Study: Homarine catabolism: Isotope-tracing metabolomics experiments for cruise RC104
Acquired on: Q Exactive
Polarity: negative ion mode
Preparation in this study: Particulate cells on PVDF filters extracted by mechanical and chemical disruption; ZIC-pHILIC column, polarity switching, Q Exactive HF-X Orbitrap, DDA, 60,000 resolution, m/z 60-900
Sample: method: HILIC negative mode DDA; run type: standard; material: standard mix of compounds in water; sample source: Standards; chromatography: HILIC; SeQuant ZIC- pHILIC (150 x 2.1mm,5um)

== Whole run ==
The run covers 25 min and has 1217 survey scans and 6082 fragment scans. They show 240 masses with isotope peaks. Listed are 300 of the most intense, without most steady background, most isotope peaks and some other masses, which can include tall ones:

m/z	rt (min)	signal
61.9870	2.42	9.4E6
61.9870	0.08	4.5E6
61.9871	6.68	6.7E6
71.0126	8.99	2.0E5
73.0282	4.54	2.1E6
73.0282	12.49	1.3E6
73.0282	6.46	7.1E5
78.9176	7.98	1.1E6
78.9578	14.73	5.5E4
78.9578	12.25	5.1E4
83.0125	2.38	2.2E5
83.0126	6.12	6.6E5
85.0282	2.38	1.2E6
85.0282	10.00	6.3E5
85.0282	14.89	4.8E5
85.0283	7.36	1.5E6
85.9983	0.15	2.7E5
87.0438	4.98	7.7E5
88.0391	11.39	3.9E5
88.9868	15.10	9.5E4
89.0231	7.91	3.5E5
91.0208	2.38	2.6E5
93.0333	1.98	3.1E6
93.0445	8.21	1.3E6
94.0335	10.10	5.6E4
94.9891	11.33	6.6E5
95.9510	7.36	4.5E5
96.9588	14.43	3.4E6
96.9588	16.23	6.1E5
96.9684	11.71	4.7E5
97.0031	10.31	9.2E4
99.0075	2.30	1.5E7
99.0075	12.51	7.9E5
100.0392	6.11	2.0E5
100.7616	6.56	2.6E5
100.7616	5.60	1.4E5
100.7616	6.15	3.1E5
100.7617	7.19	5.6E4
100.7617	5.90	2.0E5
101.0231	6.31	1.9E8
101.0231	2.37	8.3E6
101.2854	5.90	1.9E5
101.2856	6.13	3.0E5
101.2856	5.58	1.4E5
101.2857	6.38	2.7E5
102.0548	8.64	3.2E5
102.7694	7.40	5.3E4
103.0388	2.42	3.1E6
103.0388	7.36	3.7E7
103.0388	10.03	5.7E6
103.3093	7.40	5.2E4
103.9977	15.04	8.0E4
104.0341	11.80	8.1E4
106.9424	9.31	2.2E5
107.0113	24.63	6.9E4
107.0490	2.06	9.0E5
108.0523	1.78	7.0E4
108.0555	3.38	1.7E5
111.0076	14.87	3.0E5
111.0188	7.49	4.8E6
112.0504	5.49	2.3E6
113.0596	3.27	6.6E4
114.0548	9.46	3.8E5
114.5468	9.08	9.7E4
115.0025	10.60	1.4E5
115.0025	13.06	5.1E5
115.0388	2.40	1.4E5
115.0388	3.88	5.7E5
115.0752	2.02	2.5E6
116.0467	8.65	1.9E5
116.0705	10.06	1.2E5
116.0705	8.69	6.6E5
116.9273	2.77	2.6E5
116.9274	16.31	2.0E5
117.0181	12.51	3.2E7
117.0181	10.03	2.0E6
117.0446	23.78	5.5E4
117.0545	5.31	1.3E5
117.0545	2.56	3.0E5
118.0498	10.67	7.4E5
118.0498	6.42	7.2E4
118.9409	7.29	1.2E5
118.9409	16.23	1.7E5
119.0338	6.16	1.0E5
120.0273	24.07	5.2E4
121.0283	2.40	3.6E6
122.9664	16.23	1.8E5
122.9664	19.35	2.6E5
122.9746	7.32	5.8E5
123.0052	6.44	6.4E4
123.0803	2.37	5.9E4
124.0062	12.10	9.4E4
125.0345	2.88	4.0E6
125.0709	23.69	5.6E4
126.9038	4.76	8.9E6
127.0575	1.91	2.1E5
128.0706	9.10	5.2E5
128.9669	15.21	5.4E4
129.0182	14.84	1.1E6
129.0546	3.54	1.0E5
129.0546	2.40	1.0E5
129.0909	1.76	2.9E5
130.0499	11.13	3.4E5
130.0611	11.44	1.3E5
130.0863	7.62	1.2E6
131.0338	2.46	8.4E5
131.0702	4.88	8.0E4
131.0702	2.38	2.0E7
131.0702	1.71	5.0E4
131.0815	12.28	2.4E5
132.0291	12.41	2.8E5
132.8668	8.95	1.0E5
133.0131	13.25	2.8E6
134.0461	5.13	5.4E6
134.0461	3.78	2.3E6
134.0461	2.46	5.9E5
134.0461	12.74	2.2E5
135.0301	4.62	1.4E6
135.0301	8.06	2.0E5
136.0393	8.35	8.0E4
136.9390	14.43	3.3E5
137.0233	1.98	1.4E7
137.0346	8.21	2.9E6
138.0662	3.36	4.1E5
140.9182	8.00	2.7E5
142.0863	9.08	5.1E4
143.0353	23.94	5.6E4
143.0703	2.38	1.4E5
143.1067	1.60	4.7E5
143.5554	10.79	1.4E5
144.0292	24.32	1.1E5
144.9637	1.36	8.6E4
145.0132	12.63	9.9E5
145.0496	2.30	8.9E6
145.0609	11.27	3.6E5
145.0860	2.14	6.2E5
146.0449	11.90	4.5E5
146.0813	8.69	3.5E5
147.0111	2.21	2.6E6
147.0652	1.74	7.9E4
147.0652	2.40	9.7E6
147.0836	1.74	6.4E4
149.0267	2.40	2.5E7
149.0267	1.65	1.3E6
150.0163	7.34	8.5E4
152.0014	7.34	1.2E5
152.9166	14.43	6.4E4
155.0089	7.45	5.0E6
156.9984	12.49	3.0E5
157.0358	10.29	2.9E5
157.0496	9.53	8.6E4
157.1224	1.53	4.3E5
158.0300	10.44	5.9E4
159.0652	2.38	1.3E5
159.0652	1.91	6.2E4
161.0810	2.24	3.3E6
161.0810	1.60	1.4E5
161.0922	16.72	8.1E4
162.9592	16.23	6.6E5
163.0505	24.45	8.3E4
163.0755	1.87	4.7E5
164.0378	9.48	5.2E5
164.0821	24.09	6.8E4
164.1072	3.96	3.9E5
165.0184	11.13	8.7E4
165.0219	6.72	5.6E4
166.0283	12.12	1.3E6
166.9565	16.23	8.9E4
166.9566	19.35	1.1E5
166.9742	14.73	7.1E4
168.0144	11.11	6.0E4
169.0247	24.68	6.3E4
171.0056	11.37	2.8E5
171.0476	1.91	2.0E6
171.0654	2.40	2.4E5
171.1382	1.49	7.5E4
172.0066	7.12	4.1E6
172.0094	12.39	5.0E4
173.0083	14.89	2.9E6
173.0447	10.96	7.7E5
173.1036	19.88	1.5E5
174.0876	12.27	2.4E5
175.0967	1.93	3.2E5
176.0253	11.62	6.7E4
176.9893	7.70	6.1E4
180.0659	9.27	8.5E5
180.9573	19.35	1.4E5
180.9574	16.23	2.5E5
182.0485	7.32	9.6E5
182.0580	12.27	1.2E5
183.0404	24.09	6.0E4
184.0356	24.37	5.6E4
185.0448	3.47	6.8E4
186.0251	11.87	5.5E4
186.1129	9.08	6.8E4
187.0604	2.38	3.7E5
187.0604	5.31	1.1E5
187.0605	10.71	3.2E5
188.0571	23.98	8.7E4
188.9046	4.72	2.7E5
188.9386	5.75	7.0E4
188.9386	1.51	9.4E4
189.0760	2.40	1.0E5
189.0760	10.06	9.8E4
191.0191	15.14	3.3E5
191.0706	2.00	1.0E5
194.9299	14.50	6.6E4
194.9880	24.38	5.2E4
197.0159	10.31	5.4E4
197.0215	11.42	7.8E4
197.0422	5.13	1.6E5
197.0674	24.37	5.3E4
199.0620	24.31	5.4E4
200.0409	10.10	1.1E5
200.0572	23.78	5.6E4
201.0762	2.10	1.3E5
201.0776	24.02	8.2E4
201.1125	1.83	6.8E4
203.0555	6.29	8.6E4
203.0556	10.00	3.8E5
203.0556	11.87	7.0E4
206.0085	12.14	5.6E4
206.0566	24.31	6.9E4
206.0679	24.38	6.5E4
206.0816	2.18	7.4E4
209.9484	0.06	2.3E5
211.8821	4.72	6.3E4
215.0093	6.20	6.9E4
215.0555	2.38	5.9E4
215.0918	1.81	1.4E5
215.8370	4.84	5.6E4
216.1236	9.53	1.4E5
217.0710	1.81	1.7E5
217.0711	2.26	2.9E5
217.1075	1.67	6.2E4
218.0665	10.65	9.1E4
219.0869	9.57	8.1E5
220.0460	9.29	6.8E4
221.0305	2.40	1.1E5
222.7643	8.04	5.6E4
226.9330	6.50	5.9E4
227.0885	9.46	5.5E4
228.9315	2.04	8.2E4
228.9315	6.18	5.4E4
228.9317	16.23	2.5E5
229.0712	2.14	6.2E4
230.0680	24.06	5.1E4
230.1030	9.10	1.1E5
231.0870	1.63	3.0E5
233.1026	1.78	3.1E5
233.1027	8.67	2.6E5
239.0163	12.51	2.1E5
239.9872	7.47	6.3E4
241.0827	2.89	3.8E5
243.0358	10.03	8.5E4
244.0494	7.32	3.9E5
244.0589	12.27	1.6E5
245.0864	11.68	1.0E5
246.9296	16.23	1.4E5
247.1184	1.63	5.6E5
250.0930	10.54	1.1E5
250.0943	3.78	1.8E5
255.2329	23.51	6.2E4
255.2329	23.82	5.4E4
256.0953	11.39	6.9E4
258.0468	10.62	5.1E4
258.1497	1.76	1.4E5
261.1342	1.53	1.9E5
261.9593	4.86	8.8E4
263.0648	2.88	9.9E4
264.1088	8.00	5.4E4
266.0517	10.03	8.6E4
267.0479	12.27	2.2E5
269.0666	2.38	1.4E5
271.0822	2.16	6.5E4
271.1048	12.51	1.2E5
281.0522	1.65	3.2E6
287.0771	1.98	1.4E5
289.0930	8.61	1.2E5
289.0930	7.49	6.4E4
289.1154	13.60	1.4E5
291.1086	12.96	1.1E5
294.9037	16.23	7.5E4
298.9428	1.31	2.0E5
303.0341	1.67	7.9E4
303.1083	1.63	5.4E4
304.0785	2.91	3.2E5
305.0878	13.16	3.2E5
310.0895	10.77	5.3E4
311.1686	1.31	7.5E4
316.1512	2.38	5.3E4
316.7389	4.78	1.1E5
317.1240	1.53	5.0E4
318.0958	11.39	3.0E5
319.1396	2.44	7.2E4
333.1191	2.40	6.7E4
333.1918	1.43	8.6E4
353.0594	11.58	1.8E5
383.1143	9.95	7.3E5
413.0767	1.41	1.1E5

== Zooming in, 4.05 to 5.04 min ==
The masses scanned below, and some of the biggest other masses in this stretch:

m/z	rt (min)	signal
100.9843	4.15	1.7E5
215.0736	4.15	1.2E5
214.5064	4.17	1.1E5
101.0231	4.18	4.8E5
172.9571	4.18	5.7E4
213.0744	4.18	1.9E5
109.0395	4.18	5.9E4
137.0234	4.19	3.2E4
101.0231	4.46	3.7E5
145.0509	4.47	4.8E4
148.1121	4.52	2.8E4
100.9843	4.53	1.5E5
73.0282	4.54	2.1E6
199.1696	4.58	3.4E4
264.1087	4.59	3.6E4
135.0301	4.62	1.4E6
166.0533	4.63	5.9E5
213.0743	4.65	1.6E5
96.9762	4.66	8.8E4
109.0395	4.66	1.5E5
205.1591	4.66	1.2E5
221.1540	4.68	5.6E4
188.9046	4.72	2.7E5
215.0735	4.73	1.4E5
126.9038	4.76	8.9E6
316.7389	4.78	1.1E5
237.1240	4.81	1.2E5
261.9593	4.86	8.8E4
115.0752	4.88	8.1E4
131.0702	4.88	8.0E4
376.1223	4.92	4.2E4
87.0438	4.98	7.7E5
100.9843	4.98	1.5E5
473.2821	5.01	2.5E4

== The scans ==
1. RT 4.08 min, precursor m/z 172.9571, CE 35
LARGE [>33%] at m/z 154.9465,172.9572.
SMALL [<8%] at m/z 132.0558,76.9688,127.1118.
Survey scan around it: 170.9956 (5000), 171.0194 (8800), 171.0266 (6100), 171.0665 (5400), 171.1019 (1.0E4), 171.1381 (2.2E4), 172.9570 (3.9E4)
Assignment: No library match. Formula candidates: C5H2ClN2OS- 0.39.

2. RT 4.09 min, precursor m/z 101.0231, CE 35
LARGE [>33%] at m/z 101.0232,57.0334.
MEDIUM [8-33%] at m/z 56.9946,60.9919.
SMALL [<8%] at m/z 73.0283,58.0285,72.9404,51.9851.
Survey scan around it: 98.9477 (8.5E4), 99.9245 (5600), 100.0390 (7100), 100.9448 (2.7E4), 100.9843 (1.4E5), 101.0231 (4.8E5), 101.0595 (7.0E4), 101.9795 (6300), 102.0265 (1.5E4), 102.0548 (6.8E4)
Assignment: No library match. No formula scored well. Neutral losses: CO to 73.0283, CO2 to 57.0334. Fragments with one fitting formula: 73.0283 C3H5O2-, 57.0334 C3H5O-.

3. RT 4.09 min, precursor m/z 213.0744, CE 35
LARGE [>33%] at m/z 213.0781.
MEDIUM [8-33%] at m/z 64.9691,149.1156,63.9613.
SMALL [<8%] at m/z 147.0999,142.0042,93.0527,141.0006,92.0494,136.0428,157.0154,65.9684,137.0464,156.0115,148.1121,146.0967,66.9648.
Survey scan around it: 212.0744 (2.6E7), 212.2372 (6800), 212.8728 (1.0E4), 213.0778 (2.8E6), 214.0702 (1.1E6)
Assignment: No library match. No formula scored well. The spectrum may be mixed.

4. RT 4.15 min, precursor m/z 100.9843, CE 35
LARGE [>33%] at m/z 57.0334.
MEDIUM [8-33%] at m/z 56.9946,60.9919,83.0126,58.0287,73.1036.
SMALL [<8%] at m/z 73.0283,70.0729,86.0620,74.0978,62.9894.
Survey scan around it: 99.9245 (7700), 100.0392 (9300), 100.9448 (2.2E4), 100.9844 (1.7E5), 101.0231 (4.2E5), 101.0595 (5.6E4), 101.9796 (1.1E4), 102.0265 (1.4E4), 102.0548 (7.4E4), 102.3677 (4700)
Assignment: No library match. No formula scored well. The spectrum may be mixed.

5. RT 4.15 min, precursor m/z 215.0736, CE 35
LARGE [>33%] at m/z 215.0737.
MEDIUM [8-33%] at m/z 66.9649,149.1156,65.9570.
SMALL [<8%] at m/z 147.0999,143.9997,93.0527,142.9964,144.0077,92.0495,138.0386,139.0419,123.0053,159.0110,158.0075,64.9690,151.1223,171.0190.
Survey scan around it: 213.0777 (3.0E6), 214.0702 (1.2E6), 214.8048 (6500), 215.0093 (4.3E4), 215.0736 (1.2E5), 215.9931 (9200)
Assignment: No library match. No formula scored well.

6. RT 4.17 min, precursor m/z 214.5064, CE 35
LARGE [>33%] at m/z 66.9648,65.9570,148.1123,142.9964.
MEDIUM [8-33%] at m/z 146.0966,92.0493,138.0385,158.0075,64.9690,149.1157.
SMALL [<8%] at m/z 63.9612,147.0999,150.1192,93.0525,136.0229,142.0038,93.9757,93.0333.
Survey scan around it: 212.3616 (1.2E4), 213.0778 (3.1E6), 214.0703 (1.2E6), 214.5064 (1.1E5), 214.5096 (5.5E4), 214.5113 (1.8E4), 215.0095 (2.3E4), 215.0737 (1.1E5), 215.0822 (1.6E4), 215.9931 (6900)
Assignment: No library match. No formula scored well. The spectrum may be mixed.

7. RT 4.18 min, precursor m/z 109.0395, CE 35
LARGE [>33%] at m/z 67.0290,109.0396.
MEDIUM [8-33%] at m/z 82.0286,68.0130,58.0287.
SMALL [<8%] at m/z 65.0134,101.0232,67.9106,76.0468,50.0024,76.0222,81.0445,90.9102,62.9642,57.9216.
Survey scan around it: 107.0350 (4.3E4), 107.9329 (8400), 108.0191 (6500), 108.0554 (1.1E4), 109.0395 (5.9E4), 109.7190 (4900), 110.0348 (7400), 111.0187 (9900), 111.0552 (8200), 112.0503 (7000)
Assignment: Tentative composition C5H5N2O-. The call may need more than this one scan.
Peak formulas, by exact mass: 65.0134 = C3HN2-; 67.0290 = C3H3N2-; 68.0130 = C3H2NO-; 82.0286 = C4H4NO-; 109.0396 = C5H5N2O- precursor

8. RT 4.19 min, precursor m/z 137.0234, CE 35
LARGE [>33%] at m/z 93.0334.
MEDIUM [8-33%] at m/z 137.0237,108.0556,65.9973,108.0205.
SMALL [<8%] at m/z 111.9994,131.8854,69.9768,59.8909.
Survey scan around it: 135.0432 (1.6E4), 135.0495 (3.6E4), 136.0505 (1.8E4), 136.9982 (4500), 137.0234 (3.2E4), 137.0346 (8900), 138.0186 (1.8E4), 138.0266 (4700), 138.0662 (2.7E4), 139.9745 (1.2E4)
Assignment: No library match. Formula candidates: C7H5O3- 0.88. Neutral losses: CO2 to 93.0334.

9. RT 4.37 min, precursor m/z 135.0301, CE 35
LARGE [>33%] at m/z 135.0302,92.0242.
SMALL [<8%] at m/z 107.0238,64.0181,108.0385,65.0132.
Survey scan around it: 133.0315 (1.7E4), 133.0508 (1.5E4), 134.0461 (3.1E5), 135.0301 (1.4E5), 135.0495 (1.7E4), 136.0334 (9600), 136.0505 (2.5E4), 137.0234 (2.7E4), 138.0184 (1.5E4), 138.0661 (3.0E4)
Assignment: Ion formula C5H3N4O-; adduct and structure open.
Peak formulas, by exact mass: 64.0181 = C4H2N-; 92.0242 = C4H2N3-; 135.0302 = C5H3N4O- precursor

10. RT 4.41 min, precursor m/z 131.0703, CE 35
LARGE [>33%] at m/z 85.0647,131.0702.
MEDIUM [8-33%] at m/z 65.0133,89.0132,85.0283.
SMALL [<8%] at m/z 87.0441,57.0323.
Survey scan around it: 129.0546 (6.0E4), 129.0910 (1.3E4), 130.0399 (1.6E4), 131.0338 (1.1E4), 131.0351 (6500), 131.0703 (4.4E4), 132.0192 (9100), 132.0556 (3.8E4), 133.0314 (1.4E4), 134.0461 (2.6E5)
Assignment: Ion formula C6H11O3-; adduct and structure open.
Peak formulas, by exact mass: 85.0283 = C4H5O2-; 85.0647 = C5H9O-; 87.0441 = C4H7O2-; 131.0702 = C6H11O3- precursor

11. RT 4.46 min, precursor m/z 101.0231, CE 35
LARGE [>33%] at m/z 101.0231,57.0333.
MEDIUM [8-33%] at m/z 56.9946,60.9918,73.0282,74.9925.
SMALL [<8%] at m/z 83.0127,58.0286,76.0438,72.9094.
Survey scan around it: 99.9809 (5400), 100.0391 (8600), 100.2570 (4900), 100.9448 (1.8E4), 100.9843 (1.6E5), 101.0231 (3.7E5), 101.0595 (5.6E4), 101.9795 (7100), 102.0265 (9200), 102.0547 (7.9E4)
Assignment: Ion formula C4H5O3-; adduct and structure open.
Peak formulas, by exact mass: 57.0333 = C3H5O-; 60.9918 = CHO3-; 73.0282 = C3H5O2-; 83.0127 = C4H3O2-; 101.0231 = C4H5O3- precursor

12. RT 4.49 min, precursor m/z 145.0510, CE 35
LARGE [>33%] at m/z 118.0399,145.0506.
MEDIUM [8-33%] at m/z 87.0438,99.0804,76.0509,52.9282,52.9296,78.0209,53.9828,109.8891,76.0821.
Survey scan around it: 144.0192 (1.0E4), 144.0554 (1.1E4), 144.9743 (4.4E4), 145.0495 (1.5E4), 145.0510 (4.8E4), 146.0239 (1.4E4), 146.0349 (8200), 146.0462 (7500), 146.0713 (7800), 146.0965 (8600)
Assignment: Ion C7H5N4-, likely [M-H]- of C7H6N4; structure open. A better scan would help confirm this. The spectrum may be mixed.
Peak formulas, by exact mass: 118.0399 = C6H4N3-; 145.0506 = C7H5N4- precursor

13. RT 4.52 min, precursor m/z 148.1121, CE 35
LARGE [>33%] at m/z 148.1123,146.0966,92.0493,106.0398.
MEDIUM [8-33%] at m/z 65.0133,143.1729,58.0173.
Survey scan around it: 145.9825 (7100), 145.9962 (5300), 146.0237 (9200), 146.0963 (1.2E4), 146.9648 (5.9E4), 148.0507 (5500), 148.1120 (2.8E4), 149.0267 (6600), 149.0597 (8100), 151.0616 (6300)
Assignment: Ion C10H14N-, likely [M-H]- of C10H15N; structure open.

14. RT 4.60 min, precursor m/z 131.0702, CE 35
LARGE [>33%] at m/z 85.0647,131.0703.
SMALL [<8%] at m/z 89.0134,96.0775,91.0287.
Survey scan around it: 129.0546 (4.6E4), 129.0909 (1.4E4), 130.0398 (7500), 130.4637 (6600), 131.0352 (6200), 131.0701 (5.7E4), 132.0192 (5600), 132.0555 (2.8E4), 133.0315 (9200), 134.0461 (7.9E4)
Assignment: Ion formula C6H11O3-; adduct and structure open.
Peak formulas, by exact mass: 85.0647 = C5H9O-; 131.0703 = C6H11O3- precursor

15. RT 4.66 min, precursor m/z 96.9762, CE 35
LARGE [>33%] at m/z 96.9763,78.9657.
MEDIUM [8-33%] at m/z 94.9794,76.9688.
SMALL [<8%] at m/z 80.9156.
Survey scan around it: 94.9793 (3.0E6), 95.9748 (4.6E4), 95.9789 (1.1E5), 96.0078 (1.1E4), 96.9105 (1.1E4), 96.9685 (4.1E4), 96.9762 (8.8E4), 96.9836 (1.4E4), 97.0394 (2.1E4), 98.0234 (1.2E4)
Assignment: Reads as inorganic or metal-containing ion. The spectrum may be mixed.

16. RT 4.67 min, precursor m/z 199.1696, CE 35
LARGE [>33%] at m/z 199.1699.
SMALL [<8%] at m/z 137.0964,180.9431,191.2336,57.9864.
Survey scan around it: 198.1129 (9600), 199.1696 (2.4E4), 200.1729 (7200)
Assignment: Ion C12H23O2-, likely [M-H]- of C12H24O2; structure open.

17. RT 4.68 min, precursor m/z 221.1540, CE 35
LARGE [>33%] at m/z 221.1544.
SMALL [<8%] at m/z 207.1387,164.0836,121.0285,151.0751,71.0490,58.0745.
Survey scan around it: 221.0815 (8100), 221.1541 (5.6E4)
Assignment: Tentative composition C14H21O2-. A better scan would help confirm this.
Candidates for C14H22O2 [M-H]-, with the chance of each: 2,6-Di-tert-butylhydroquinone, CC(C)(C)c1cc(O)cc(C(C)(C)C)c1O 0.20; 2,5-Di-tert-butylhydroquinone, CC(C)(C)c1cc(O)c(C(C)(C)C)cc1O 0.16; not listed 0.64
Peak formulas, by exact mass: 71.0490 = C4H7O-; 121.0285 = C7H5O2-; 151.0751 = C9H11O2-; 207.1387 = C13H19O2-; 221.1544 = C14H21O2- precursor

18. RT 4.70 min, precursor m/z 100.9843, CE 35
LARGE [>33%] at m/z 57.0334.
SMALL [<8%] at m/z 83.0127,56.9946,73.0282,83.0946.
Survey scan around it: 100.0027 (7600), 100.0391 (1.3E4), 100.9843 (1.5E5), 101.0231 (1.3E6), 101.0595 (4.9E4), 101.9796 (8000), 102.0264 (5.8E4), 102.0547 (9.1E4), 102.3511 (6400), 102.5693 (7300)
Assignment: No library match. No formula scored well. The spectrum may be mixed.

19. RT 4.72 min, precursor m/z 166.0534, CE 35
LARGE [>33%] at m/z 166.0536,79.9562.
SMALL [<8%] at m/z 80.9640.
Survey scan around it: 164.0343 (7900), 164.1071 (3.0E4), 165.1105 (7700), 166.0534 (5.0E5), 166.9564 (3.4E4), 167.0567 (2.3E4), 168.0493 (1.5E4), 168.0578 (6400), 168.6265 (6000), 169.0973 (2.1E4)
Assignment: Reads as inorganic or metal-containing ion. A better scan would help confirm this.

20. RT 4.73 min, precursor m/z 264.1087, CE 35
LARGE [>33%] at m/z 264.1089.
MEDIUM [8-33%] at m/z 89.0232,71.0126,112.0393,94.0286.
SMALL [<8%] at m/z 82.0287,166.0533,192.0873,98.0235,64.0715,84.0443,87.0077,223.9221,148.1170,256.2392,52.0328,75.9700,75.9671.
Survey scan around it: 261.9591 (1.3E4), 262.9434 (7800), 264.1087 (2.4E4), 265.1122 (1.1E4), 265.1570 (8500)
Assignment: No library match. No formula scored well. Neutral losses: C6H12O6 to 84.0443. Fragments with one fitting formula: 112.0393 C5H6NO2-, 89.0232 C3H5O3-, 87.0077 C3H3O3-, 71.0126 C3H3O2-.

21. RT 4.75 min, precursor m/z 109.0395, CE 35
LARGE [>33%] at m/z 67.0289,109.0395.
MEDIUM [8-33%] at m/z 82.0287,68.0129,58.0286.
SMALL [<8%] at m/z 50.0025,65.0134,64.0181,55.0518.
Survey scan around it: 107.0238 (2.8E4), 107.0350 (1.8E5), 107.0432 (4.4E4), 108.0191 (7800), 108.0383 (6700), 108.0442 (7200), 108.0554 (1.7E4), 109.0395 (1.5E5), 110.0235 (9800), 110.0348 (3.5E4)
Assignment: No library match. No formula scored well. Neutral losses: HCN to 82.0287, C2H2O to 67.0289. Fragments with one fitting formula: 68.0129 C3H2NO-, 67.0289 C3H3N2-.

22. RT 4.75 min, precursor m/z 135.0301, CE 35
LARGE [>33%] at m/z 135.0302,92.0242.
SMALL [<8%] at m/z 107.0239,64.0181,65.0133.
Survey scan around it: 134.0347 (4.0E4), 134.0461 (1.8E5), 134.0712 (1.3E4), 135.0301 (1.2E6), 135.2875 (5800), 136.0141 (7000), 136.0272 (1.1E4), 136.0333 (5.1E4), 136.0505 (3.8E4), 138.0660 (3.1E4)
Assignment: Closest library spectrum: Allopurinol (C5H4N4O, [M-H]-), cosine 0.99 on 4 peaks; too weak to name it. Formula candidates: C5H3N4O- 0.66. The first would be C5H4N4O as [M-H]-. Assuming C5H3N4O-: fragment formulas: 92.0242 C4H2N3-, 64.0181 C4H2N-. Neutral losses: HNCO to 92.0242.

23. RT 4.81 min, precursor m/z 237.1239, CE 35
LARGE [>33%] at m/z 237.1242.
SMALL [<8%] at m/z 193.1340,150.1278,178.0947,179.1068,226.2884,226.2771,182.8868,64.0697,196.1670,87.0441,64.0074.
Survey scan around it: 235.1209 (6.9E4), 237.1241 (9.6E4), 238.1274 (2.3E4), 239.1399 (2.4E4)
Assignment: Ion formula C12H17N2O3-; adduct and structure open.
Peak formulas, by exact mass: 87.0441 = C4H7O2-; 150.1278 = C10H16N-; 179.1068 = C11H15O2-; 193.1340 = C11H17N2O-; 237.1242 = C12H17N2O3- precursor

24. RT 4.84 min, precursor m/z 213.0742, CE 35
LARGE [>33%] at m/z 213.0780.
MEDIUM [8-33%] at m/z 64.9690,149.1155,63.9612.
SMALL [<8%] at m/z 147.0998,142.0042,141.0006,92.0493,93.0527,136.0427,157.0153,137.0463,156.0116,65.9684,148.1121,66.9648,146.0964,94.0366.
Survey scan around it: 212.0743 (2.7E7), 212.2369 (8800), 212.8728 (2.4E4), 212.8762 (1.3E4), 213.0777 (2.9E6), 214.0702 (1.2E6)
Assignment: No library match. No formula scored well. The spectrum may be mixed.

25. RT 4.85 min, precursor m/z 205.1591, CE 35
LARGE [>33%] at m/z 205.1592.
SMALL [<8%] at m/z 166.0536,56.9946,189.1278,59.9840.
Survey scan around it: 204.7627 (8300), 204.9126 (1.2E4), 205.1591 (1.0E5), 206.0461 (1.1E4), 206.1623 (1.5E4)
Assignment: Tentative composition C14H21O-. A better scan would help confirm this.

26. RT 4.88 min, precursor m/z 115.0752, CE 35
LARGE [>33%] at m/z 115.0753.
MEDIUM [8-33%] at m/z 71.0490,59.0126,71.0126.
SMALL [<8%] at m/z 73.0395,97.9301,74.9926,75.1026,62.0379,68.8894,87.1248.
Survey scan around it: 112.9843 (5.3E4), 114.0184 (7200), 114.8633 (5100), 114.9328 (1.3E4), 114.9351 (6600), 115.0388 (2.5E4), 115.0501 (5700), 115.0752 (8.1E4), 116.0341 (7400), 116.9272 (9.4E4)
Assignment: Tentative composition C6H11O2-. The call may need more than this one scan.
Peak formulas, by exact mass: 59.0126 = C2H3O2-; 71.0126 = C3H3O2-; 71.0490 = C4H7O-; 115.0753 = C6H11O2- precursor

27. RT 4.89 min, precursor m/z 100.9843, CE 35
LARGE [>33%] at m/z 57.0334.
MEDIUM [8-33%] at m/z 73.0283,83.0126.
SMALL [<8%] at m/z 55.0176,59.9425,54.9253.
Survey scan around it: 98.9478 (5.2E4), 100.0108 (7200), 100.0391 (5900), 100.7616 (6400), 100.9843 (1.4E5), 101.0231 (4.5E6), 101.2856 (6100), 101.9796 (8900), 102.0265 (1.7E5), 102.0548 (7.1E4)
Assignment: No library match. No formula scored well. The spectrum may be mixed.

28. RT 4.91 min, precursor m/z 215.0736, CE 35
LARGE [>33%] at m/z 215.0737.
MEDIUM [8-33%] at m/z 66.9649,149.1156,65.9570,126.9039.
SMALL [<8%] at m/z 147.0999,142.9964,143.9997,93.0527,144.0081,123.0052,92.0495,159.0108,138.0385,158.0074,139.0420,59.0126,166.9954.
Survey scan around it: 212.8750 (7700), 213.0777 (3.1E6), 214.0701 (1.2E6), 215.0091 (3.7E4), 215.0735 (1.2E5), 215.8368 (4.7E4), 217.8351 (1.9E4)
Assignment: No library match. No formula scored well.

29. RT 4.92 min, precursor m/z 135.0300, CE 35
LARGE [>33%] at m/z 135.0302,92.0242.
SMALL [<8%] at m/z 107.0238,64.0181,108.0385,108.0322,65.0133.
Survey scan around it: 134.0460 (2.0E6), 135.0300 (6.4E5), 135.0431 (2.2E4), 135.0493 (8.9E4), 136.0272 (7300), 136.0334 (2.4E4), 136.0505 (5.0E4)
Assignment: Ion C5H3N4O-, likely [M-H]- of C5H4N4O; structure open. A better scan would help confirm this.
Candidates for C5H4N4O [M-H]-, with the chance of each: Hypoxanthine, Oc1ncnc2nc[nH]c12 0.19; 2-Hydroxypurine, O=c1ncc2[nH]cnc2[nH]1 0.07; 8H-purin-2-ol, Oc1ncc2c(n1)=NCN=2 0.04; 9-hydroxypurine, On1cnc2cncnc21 0.03; 3,4-dihydroimidazo[4,5-b]pyrazin-5-one, O=c1cnc2nc[nH]c2[nH]1 0.03; not listed 0.64
Peak formulas, by exact mass: 64.0181 = C4H2N-; 92.0242 = C4H2N3-; 135.0302 = C5H3N4O- precursor

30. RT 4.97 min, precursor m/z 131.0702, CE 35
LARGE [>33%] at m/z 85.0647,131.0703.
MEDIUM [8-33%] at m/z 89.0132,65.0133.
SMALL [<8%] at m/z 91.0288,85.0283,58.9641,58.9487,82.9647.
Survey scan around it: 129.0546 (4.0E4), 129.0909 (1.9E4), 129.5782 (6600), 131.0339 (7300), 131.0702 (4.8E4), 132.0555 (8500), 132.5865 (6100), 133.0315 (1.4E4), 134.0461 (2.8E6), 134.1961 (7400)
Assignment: Ion formula C6H11O3-; adduct and structure open.
Peak formulas, by exact mass: 85.0283 = C4H5O2-; 85.0647 = C5H9O-; 131.0703 = C6H11O3- precursor

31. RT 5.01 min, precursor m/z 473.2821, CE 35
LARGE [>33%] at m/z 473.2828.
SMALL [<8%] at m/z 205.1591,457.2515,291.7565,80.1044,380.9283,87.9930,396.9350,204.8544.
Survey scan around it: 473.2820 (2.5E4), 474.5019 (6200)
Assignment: Tentative composition C28H42O4P-. A better scan would help confirm this.

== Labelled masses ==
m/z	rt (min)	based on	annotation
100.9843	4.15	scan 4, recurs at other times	unlabelled (perhaps background, or a peak's tail)
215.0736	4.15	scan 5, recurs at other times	unlabelled (perhaps background, or a peak's tail)
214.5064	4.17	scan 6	unlabelled
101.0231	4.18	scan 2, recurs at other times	unlabelled (perhaps background, or a peak's tail)
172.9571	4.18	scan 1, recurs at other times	unlabelled (perhaps background, or a peak's tail)
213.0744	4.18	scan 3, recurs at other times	unlabelled (perhaps background, or a peak's tail)
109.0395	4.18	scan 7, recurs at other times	tentatively C5H5N2O- (perhaps background, or a peak's tail)
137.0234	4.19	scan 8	unlabelled
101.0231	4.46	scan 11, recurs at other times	C4H5O3- (perhaps background, or a peak's tail)
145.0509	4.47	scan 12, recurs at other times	probably C7H6N4 [M-H]- (the spectrum may be mixed) (perhaps background, or a peak's tail)
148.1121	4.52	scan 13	probably C10H15N [M-H]-
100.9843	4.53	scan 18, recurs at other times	unlabelled (perhaps background, or a peak's tail)
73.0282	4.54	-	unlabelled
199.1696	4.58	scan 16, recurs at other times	probably C12H24O2 [M-H]- (perhaps background, or a peak's tail)
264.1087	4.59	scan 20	unlabelled
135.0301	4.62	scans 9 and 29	probably C5H4N4O [M-H]-
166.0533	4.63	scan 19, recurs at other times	probably an inorganic or metal-containing ion (perhaps background, or a peak's tail)
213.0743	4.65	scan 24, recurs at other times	unlabelled (perhaps background, or a peak's tail)
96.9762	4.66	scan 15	probably an inorganic or metal-containing ion
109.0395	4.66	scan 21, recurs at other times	unlabelled (perhaps background, or a peak's tail)
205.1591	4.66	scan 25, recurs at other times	tentatively C14H21O- (perhaps background, or a peak's tail)
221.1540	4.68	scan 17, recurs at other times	tentatively C14H21O2- (perhaps background, or a peak's tail)
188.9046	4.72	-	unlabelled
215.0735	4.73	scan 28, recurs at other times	unlabelled (perhaps background, or a peak's tail)
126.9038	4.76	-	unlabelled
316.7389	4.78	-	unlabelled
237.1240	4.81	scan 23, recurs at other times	C12H17N2O3- (perhaps background, or a peak's tail)
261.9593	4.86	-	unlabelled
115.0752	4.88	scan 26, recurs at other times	tentatively C6H11O2- (perhaps background, or a peak's tail)
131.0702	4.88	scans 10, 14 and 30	C6H11O3-
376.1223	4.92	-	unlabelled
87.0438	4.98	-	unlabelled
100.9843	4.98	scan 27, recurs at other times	unlabelled (perhaps background, or a peak's tail)
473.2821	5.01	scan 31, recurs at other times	tentatively C28H42O4P- (perhaps background, or a peak's tail)